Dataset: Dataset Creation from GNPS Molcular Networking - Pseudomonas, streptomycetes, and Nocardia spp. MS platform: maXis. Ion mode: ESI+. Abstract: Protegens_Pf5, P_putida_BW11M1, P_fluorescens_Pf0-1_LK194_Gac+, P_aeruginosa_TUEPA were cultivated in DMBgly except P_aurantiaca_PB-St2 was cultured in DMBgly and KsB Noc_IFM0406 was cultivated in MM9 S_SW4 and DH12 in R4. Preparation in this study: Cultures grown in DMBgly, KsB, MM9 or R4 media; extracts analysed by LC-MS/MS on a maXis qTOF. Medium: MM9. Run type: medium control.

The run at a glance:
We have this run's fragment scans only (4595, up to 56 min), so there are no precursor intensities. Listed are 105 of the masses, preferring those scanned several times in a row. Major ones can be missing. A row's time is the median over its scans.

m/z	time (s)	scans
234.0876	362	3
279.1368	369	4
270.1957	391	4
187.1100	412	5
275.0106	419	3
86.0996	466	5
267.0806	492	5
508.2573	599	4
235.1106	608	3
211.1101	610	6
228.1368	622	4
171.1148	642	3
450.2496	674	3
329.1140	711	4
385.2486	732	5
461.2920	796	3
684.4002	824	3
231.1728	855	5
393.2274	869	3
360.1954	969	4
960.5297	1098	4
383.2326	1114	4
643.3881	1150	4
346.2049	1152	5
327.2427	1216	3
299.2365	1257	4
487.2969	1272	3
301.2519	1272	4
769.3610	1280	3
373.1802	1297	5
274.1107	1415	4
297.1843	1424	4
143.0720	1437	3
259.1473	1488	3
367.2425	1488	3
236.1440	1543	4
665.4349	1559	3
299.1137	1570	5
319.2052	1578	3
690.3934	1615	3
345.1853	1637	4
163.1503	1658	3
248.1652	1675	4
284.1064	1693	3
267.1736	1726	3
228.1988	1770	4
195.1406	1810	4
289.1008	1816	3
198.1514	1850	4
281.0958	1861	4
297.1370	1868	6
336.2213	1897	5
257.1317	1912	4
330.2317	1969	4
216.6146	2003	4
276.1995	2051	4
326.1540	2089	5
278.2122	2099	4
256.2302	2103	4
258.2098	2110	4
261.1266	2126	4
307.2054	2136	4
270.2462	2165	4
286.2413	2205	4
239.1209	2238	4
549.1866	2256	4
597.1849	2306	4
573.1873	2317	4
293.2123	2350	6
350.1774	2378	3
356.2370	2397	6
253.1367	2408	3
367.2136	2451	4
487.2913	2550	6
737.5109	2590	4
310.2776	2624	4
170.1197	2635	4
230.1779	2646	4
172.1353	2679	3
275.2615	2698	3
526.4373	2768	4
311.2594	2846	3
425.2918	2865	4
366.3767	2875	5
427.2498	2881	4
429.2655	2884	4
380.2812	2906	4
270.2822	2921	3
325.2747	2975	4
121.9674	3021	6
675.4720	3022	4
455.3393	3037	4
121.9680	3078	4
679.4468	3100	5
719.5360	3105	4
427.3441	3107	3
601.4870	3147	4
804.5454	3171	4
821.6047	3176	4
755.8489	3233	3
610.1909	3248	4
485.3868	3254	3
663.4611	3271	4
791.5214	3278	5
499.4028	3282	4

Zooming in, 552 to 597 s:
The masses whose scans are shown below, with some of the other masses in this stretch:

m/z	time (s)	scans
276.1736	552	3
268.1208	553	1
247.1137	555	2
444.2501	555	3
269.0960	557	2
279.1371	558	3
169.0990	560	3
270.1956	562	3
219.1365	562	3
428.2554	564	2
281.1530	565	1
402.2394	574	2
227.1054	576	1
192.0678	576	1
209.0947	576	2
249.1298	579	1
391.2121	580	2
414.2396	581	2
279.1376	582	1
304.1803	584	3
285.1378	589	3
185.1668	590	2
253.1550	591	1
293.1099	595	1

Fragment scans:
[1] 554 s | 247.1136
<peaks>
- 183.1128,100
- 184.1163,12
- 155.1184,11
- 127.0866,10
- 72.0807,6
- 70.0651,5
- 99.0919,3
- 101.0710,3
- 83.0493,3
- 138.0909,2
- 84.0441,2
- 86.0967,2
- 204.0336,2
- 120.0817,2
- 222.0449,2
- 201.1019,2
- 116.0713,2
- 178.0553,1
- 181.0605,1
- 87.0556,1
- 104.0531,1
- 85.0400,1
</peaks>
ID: Likely formula C10H18N2O3S ([M+H]+, ion C10H19N2O3S+). Likely class: Carboxylic acids and derivatives.
Peak assignments:
- 183.1128: C9H15N2O2+
- 155.1184: C8H15N2O+
- 127.0866: C6H11N2O+
- 72.0807: C4H10N+
- 70.0651: C4H8N+

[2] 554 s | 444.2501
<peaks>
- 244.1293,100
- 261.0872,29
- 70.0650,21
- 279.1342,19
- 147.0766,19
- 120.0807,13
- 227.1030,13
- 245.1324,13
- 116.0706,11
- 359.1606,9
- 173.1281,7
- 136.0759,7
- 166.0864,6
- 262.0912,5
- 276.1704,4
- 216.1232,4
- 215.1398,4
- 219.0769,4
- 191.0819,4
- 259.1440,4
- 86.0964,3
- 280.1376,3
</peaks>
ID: Fragments with one fitting formula: 147.0766 C5H11N2O3+, 136.0759 C8H10NO+, 120.0807 C8H10N+, 116.0706 C5H10NO2+, 70.0650 C4H8N+.

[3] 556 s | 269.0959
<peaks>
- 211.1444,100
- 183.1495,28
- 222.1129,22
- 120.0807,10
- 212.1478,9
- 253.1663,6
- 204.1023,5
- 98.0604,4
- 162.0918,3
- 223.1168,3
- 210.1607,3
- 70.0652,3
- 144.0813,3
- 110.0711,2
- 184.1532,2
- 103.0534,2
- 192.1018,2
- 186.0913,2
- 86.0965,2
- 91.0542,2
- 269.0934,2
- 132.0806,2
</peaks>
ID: Comes out with scan 1, and together they fit one molecule, C10H18N2O3S, as [M+H]+ there and [M+Na]+ here. That would make the ion C10H18N2NaO3S+.

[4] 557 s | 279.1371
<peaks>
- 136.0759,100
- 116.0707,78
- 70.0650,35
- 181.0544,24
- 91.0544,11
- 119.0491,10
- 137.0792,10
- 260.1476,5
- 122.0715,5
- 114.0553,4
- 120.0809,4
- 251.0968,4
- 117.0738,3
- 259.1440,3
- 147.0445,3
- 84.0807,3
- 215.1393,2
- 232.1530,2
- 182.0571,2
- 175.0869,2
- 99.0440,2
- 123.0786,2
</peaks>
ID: The ion is C14H19N2O4+. Likely class: Carboxylic acids and derivatives.
Peak assignments:
- 136.0759: C8H10NO+
- 120.0809: C8H10N+
- 119.0491: C8H7O+
- 116.0707: C5H10NO2+
- 114.0553: C5H8NO2+
- 91.0544: C7H7+
- 70.0650: C4H8N+

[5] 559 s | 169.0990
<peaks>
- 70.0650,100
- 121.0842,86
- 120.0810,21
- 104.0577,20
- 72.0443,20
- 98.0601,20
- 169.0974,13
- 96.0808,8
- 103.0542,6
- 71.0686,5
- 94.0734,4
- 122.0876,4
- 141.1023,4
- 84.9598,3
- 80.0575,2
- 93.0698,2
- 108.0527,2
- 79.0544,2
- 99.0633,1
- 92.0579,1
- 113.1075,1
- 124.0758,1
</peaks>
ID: Likely formula C8H12N2O2 ([M+H]+, ion C8H13N2O2+). Likely class: Carboxylic acids and derivatives.
Peak assignments:
- 169.0974: C8H13N2O2+ (precursor)
- 98.0601: C5H8NO+
- 96.0808: C6H10N+
- 72.0443: C3H6NO+
- 70.0650: C4H8N+
Possible structures for C8H12N2O2 [M+H]+ (probability):
- Cyclo(-Ala-Pro), CC1N=C(O)C2CCCN2C1=O 48%
- none of these 52%

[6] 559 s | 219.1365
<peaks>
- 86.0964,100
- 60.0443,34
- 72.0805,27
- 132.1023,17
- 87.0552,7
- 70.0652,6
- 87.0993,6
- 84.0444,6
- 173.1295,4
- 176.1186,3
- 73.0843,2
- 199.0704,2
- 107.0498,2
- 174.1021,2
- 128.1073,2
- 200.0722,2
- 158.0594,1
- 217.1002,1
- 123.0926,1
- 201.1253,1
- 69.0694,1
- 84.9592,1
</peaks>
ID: Likely formula C9H18N2O4 ([M+H]+, ion C9H19N2O4+). Likely class: Carboxylic acids and derivatives.
Peak assignments:
- 132.1023: C6H14NO2+
- 87.0552: C3H7N2O+
- 86.0964: C5H12N+
- 84.0444: C4H6NO+
- 72.0805: C4H10N+
- 70.0652: C4H8N+
- 60.0443: C2H6NO+

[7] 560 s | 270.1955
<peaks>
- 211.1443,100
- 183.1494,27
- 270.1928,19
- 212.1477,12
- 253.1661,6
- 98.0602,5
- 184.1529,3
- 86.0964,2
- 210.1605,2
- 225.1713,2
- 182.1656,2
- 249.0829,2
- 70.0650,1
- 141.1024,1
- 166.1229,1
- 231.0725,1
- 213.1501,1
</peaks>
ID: Tentatively cyclo(L-Leu-Arg), CC(C)CC1NC(=O)C(CCCNC(=N)N)NC1=O or a related isomer (C12H23N5O2, [M+H]+).
Peak assignments:
- 270.1928: C12H24N5O2+ (precursor)
- 253.1661: C12H21N4O2+
- 211.1443: C11H19N2O2+
- 183.1494: C10H19N2O+
- 98.0602: C5H8NO+
Possible structures for C12H23N5O2 [M+H]+ (probability):
- cyclo(L-Leu-Arg), CC(C)CC1NC(=O)C(CCCNC(=N)N)NC1=O 20%
- CCC(C)C1NC(=O)C(CCCNC(=N)N)NC1=O (in silico) 8%
- none of these 72%

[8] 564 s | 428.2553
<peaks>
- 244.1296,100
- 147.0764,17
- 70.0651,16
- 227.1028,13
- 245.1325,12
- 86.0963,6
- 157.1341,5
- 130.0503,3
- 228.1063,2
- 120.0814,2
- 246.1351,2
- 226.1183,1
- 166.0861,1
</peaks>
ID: Likely formula C19H33N5O6 ([M+H]+, ion C19H34N5O6+).
Peak assignments:
- 244.1296: C10H18N3O4+
- 227.1028: C10H15N2O4+
- 157.1341: C8H17N2O+
- 147.0764: C5H11N2O3+
- 86.0963: C5H12N+
- 70.0651: C4H8N+
Possible structures for C19H33N5O6 [M+H]+ (probability):
- CCC(C)C(NC(=O)C(C)N)C(=O)N1CCCC1C(=O)NC(CCC(N)=O)C(=O)O (in silico) 10%
- CC(C)CC(NC(=O)C(C)N)C(=O)N1CCCC1C(=O)NC(CCC(N)=O)C(=O)O (in silico) 7%
- none of these 83%

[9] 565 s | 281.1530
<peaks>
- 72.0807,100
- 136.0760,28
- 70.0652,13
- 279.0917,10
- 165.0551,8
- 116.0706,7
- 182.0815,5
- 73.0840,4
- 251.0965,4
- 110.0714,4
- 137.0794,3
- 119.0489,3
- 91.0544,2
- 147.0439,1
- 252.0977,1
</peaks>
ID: Likely Val-Tyr, CC(C)C(N)C(=O)NC(Cc1ccc(O)cc1)C(=O)O or a close isomer (C14H20N2O4, [M+H]+). Likely class: Carboxylic acids and derivatives.
Peak assignments:
- 182.0815: C9H12NO3+
- 165.0551: C9H9O3+
- 136.0760: C8H10NO+
- 116.0706: C5H10NO2+
- 72.0807: C4H10N+
- 70.0652: C4H8N+

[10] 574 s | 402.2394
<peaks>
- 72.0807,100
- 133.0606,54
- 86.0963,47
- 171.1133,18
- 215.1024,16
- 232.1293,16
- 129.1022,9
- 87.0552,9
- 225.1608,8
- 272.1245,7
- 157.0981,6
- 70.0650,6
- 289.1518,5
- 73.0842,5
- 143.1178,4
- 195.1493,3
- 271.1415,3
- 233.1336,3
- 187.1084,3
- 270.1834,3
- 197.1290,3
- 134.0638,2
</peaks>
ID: Likely formula C17H31N5O6 ([M+H]+, ion C17H32N5O6+). Likely class: Polypeptides.
Peak assignments:
- 289.1518: C11H21N4O5+
- 272.1245: C11H18N3O5+
- 232.1293: C9H18N3O4+
- 225.1608: C12H21N2O2+
- 215.1024: C9H15N2O4+
- 171.1133: C8H15N2O2+
- 157.0981: C7H13N2O2+
- 133.0606: C4H9N2O3+
- 129.1022: C6H13N2O+
- 87.0552: C3H7N2O+
- 86.0963: C5H12N+
- 72.0807: C4H10N+
- 70.0650: C4H8N+
Possible structures for C17H31N5O6 [M+H]+ (probability):
- CCC(C)C(N)C(=O)NCC(=O)NC(C(=O)NC(CC(N)=O)C(=O)O)C(C)C (in silico) 10%
- CC(C)CC(N)C(=O)NCC(=O)NC(C(=O)NC(CC(N)=O)C(=O)O)C(C)C (in silico) 6%
- none of these 84%

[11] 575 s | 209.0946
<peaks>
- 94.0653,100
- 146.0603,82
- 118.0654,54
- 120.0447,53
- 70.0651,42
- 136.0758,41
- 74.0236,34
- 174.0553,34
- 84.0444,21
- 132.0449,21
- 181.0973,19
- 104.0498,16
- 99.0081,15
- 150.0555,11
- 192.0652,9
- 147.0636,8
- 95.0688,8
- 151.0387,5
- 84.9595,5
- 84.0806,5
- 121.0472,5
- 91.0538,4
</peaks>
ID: C10H12N2O3, seen as [M+H]+; assigned to Kynurenine, Nc1ccccc1C(=O)CC(N)C(=O)O. Likely class: Organooxygen compounds.
Peak assignments:
- 192.0652: C10H10NO3+
- 181.0973: C9H13N2O2+
- 174.0553: C10H8NO2+
- 151.0387: C8H7O3+
- 150.0555: C8H8NO2+
- 146.0603: C9H8NO+
- 136.0758: C8H10NO+ (*CC(=O)c1ccccc1N)
- 132.0449: C8H6NO+
- 120.0447: C7H6NO+ (*C(=O)c1ccccc1N)
- 118.0654: C8H8N+
- 104.0498: C7H6N+
- 99.0081: C4H3O3+
- 94.0653: C6H8N+ (*c1ccccc1N)
- 91.0538: C7H7+
- 84.0806: C5H10N+
- 84.0444: C4H6NO+
- 74.0236: C2H4NO2+
- 70.0651: C4H8N+
Possible structures for C10H12N2O3 [M+H]+ (probability):
- Kynurenine, Nc1ccccc1C(=O)CC(N)C(=O)O 96%
- none of these 4%

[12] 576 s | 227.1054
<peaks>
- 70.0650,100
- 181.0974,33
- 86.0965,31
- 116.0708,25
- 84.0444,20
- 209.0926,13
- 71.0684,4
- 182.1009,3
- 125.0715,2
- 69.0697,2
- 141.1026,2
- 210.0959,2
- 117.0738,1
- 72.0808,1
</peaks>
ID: Tentatively Cyclo(Pro-Glu), O=C(O)CCC1NC(=O)C2CCCN2C1=O or a related isomer (C10H14N2O4, [M+H]+). Likely class: Carboxylic acids and derivatives.
Peak assignments:
- 209.0926: C10H13N2O3+
- 181.0974: C9H13N2O2+
- 116.0708: C5H10NO2+
- 86.0965: C5H12N+
- 84.0444: C4H6NO+
- 70.0650: C4H8N+

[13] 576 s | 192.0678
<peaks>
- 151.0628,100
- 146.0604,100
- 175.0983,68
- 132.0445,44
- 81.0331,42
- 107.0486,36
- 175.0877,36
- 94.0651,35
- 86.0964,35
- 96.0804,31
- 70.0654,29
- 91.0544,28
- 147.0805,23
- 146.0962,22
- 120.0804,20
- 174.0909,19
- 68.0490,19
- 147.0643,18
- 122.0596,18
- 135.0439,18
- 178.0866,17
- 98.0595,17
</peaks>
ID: Appears at about the same time as scan 11, and together they fit one molecule, C10H12N2O3, as [M+H]+ there and [M+H-NH3]+ here. So this ion is probably C10H10NO3+.
Peak assignments:
- 151.0628: C8H9NO2+•
- 146.0604: C9H8NO+
- 135.0439: C8H7O2+
- 132.0445: C8H6NO+
- 122.0596: C7H8NO+
- 120.0804: C8H10N+
- 107.0486: C7H7O+
- 94.0651: C6H8N+
- 91.0544: C7H7+
- 81.0331: C5H5O+
- 68.0490: C4H6N+

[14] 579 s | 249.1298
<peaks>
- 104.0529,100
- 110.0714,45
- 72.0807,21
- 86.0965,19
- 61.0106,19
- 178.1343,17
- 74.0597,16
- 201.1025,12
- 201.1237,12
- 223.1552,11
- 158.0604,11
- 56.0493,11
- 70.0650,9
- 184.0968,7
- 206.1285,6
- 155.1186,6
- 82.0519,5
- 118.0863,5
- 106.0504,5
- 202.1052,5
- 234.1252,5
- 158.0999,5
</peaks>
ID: Tentatively met-val, CSCCC(N)C(=O)NC(C(=O)O)C(C)C or a related isomer (C10H20N2O3S, [M+H]+). Likely class: Carboxylic acids and derivatives.
Peak assignments:
- 201.1237: C9H17N2O3+
- 184.0968: C9H14NO3+
- 158.0999: C8H16NS+
- 155.1186: C8H15N2O+
- 118.0863: C5H12NO2+
- 106.0504: C3H8NO3+
- 104.0529: C4H10NS+
- 86.0965: C5H12N+
- 74.0597: C3H8NO+
- 72.0807: C4H10N+
- 70.0650: C4H8N+
- 61.0106: C2H5S+
- 56.0493: C3H6N+
Possible structures for C10H20N2O3S [M+H]+ (probability):
- met-val, CSCCC(N)C(=O)NC(C(=O)O)C(C)C 22%
- none of these 78%

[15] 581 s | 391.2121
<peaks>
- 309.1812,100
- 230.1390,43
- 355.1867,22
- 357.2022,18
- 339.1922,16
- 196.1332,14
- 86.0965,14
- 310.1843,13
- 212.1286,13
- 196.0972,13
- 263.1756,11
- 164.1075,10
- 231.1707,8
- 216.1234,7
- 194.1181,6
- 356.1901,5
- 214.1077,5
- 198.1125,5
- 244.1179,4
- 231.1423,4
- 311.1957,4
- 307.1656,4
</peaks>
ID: Losses from the precursor: 2 H2O to 355.1867. Fragments with one fitting formula: 164.1075 C10H14NO+, 86.0965 C5H12N+. Tentative formulas, best first: C17H31N2O8+, score 0.23.

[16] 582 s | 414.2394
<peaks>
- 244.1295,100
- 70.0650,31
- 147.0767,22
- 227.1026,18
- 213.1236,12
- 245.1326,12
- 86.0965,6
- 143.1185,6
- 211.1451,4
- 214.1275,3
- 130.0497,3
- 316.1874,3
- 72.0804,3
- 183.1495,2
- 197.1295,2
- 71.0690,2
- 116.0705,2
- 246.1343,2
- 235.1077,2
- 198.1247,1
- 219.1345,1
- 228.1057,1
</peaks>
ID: Likely formula C18H31N5O6 ([M+H]+, ion C18H32N5O6+). Likely class: Polypeptides.
Peak assignments:
- 244.1295: C10H18N3O4+
- 227.1026: C10H15N2O4+
- 213.1236: C10H17N2O3+
- 147.0767: C5H11N2O3+
- 143.1185: C7H15N2O+
- 86.0965: C5H12N+
- 70.0650: C4H8N+
Possible structures for C18H31N5O6 [M+H]+ (probability):
- CC(C)CC(NC(=O)CN)C(=O)N1CCCC1C(=O)NC(CCC(N)=O)C(=O)O (in silico) 6%
- CCC(C)C(NC(=O)CN)C(=O)N1CCCC1C(=O)NC(CCC(N)=O)C(=O)O (in silico) 5%
- none of these 89%

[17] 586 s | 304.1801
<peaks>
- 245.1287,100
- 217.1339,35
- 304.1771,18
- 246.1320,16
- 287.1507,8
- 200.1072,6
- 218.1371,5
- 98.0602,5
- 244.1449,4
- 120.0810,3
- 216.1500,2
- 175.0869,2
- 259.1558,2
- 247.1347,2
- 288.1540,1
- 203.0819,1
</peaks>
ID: Tentatively N=C(N)NCCCC1NC(=O)C(Cc2ccccc2)NC1=O or a related isomer (C15H21N5O2, [M+H]+). Likely class: Carboxylic acids and derivatives.
Peak assignments:
- 304.1771: C15H22N5O2+ (precursor)
- 287.1507: C15H19N4O2+
- 245.1287: C14H17N2O2+
- 244.1449: C14H18N3O+
- 217.1339: C13H17N2O+
- 200.1072: C13H14NO+
- 98.0602: C5H8NO+
Possible structures for C15H21N5O2 [M+H]+ (probability):
- N=C(N)NCCCC1NC(=O)C(Cc2ccccc2)NC1=O 44%
- none of these 56%

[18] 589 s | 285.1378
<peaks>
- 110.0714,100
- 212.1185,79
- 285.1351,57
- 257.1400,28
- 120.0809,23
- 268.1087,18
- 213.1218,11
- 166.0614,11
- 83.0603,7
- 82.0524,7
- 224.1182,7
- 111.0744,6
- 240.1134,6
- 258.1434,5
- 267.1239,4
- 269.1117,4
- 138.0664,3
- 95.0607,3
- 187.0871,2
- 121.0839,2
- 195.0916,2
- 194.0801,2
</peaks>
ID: The ion is C15H17N4O2+. Likely class: Carboxylic acids and derivatives.
Peak assignments:
- 285.1351: C15H17N4O2+ (precursor)
- 268.1087: C15H14N3O2+
- 267.1239: C15H15N4O+
- 257.1400: C14H17N4O+
- 240.1134: C14H14N3O+
- 224.1182: C14H14N3+
- 212.1185: C13H14N3+
- 166.0614: C7H8N3O2+
- 120.0809: C8H10N+
- 110.0714: C5H8N3+
- 83.0603: C4H7N2+
Possible structures (probability):
- CYCLO(-HIS-PHE), O=C1NC(Cc2cnc[nH]2)C(=O)NC1Cc1ccccc1 as [M+H]+ 49%
- Phe-his, NC(Cc1ccccc1)C(=O)NC(Cc1cnc[nH]1)C(=O)O as [M+H-H2O]+ 14%
- none of these 37%

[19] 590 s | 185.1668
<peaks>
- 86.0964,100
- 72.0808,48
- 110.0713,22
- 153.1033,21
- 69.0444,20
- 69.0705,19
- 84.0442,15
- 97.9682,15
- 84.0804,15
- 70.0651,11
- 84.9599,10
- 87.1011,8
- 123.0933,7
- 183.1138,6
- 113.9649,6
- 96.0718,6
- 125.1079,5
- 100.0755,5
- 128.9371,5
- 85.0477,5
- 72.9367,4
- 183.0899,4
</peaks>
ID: Ion formula probably C10H21N2O+. The call may need more than this one scan.
Peak assignments:
- 125.1079: C7H13N2+
- 100.0755: C5H10NO+
- 86.0964: C5H12N+
- 84.0804: C5H10N+
- 84.0442: C4H6NO+
- 72.0808: C4H10N+
- 70.0651: C4H8N+
- 69.0705: C5H9+
- 69.0444: C3H5N2+

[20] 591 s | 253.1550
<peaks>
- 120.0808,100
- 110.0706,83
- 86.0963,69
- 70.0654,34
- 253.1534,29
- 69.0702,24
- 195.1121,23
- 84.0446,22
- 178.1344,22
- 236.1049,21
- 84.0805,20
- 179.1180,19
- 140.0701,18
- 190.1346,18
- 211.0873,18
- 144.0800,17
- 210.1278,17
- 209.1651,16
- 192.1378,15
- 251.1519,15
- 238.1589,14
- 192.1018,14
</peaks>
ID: Fragments with one fitting formula: 120.0808 C8H10N+, 86.0963 C5H12N+, 84.0805 C5H10N+, 84.0446 C4H6NO+, 70.0654 C4H8N+, 69.0702 C5H9+.

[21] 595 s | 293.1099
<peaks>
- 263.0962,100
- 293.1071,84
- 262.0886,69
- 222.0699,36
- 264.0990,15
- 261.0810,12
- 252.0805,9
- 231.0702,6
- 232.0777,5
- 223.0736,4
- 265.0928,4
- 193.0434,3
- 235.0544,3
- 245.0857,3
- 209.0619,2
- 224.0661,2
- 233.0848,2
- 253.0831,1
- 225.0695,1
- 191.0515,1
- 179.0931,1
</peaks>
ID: Losses from the precursor: CH2O to 263.0962, CH4O to 261.0810. Tentative formulas, best first: C13H17N4O2S+, score 0.47.

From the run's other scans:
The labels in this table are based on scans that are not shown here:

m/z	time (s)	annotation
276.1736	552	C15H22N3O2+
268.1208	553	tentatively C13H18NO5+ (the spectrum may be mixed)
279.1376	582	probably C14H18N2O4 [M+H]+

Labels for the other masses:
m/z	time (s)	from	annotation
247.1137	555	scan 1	probably C10H18N2O3S [M+H]+
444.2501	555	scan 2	unknown
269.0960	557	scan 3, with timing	probably [M+Na]+ of the molecule that gives 247.1137 (C10H18N2O3S)
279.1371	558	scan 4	C14H19N2O4+
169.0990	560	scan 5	probably C8H12N2O2 [M+H]+
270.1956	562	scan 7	tentatively cyclo(L-Leu-Arg) or an isomer, C12H23N5O2 [M+H]+
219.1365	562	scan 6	probably C9H18N2O4 [M+H]+
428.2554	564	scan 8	probably C19H33N5O6 [M+H]+
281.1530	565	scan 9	likely Val-Tyr or an isomer, C14H20N2O4 [M+H]+
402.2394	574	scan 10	probably C17H31N5O6 [M+H]+
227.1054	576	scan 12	tentatively Cyclo(Pro-Glu) or an isomer, C10H14N2O4 [M+H]+
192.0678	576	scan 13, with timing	probably [M+H-NH3]+ of the molecule that gives 209.0947 (Kynurenine)
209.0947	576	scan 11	Kynurenine, C10H12N2O3 [M+H]+
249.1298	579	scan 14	tentatively met-val or an isomer, C10H20N2O3S [M+H]+
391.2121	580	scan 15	unknown
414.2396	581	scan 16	probably C18H31N5O6 [M+H]+
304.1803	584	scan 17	tentatively N=C(N)NCCCC1NC(=O)C(Cc2ccccc2)NC1=O or an isomer, C15H21N5O2 [M+H]+
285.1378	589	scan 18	C15H17N4O2+
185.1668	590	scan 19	tentatively C10H21N2O+
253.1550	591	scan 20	unknown
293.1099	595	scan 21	unknown

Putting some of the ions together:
- At 555 s, 2 masses probably come from one molecule, C10H18N2O3S: 247.1137 [M+H]+ and 269.0960 [M+Na]+.
- At 576 s, 2 masses probably come from one molecule, Kynurenine (C10H12N2O3): 209.0947 [M+H]+ and 192.0678 [M+H-NH3]+.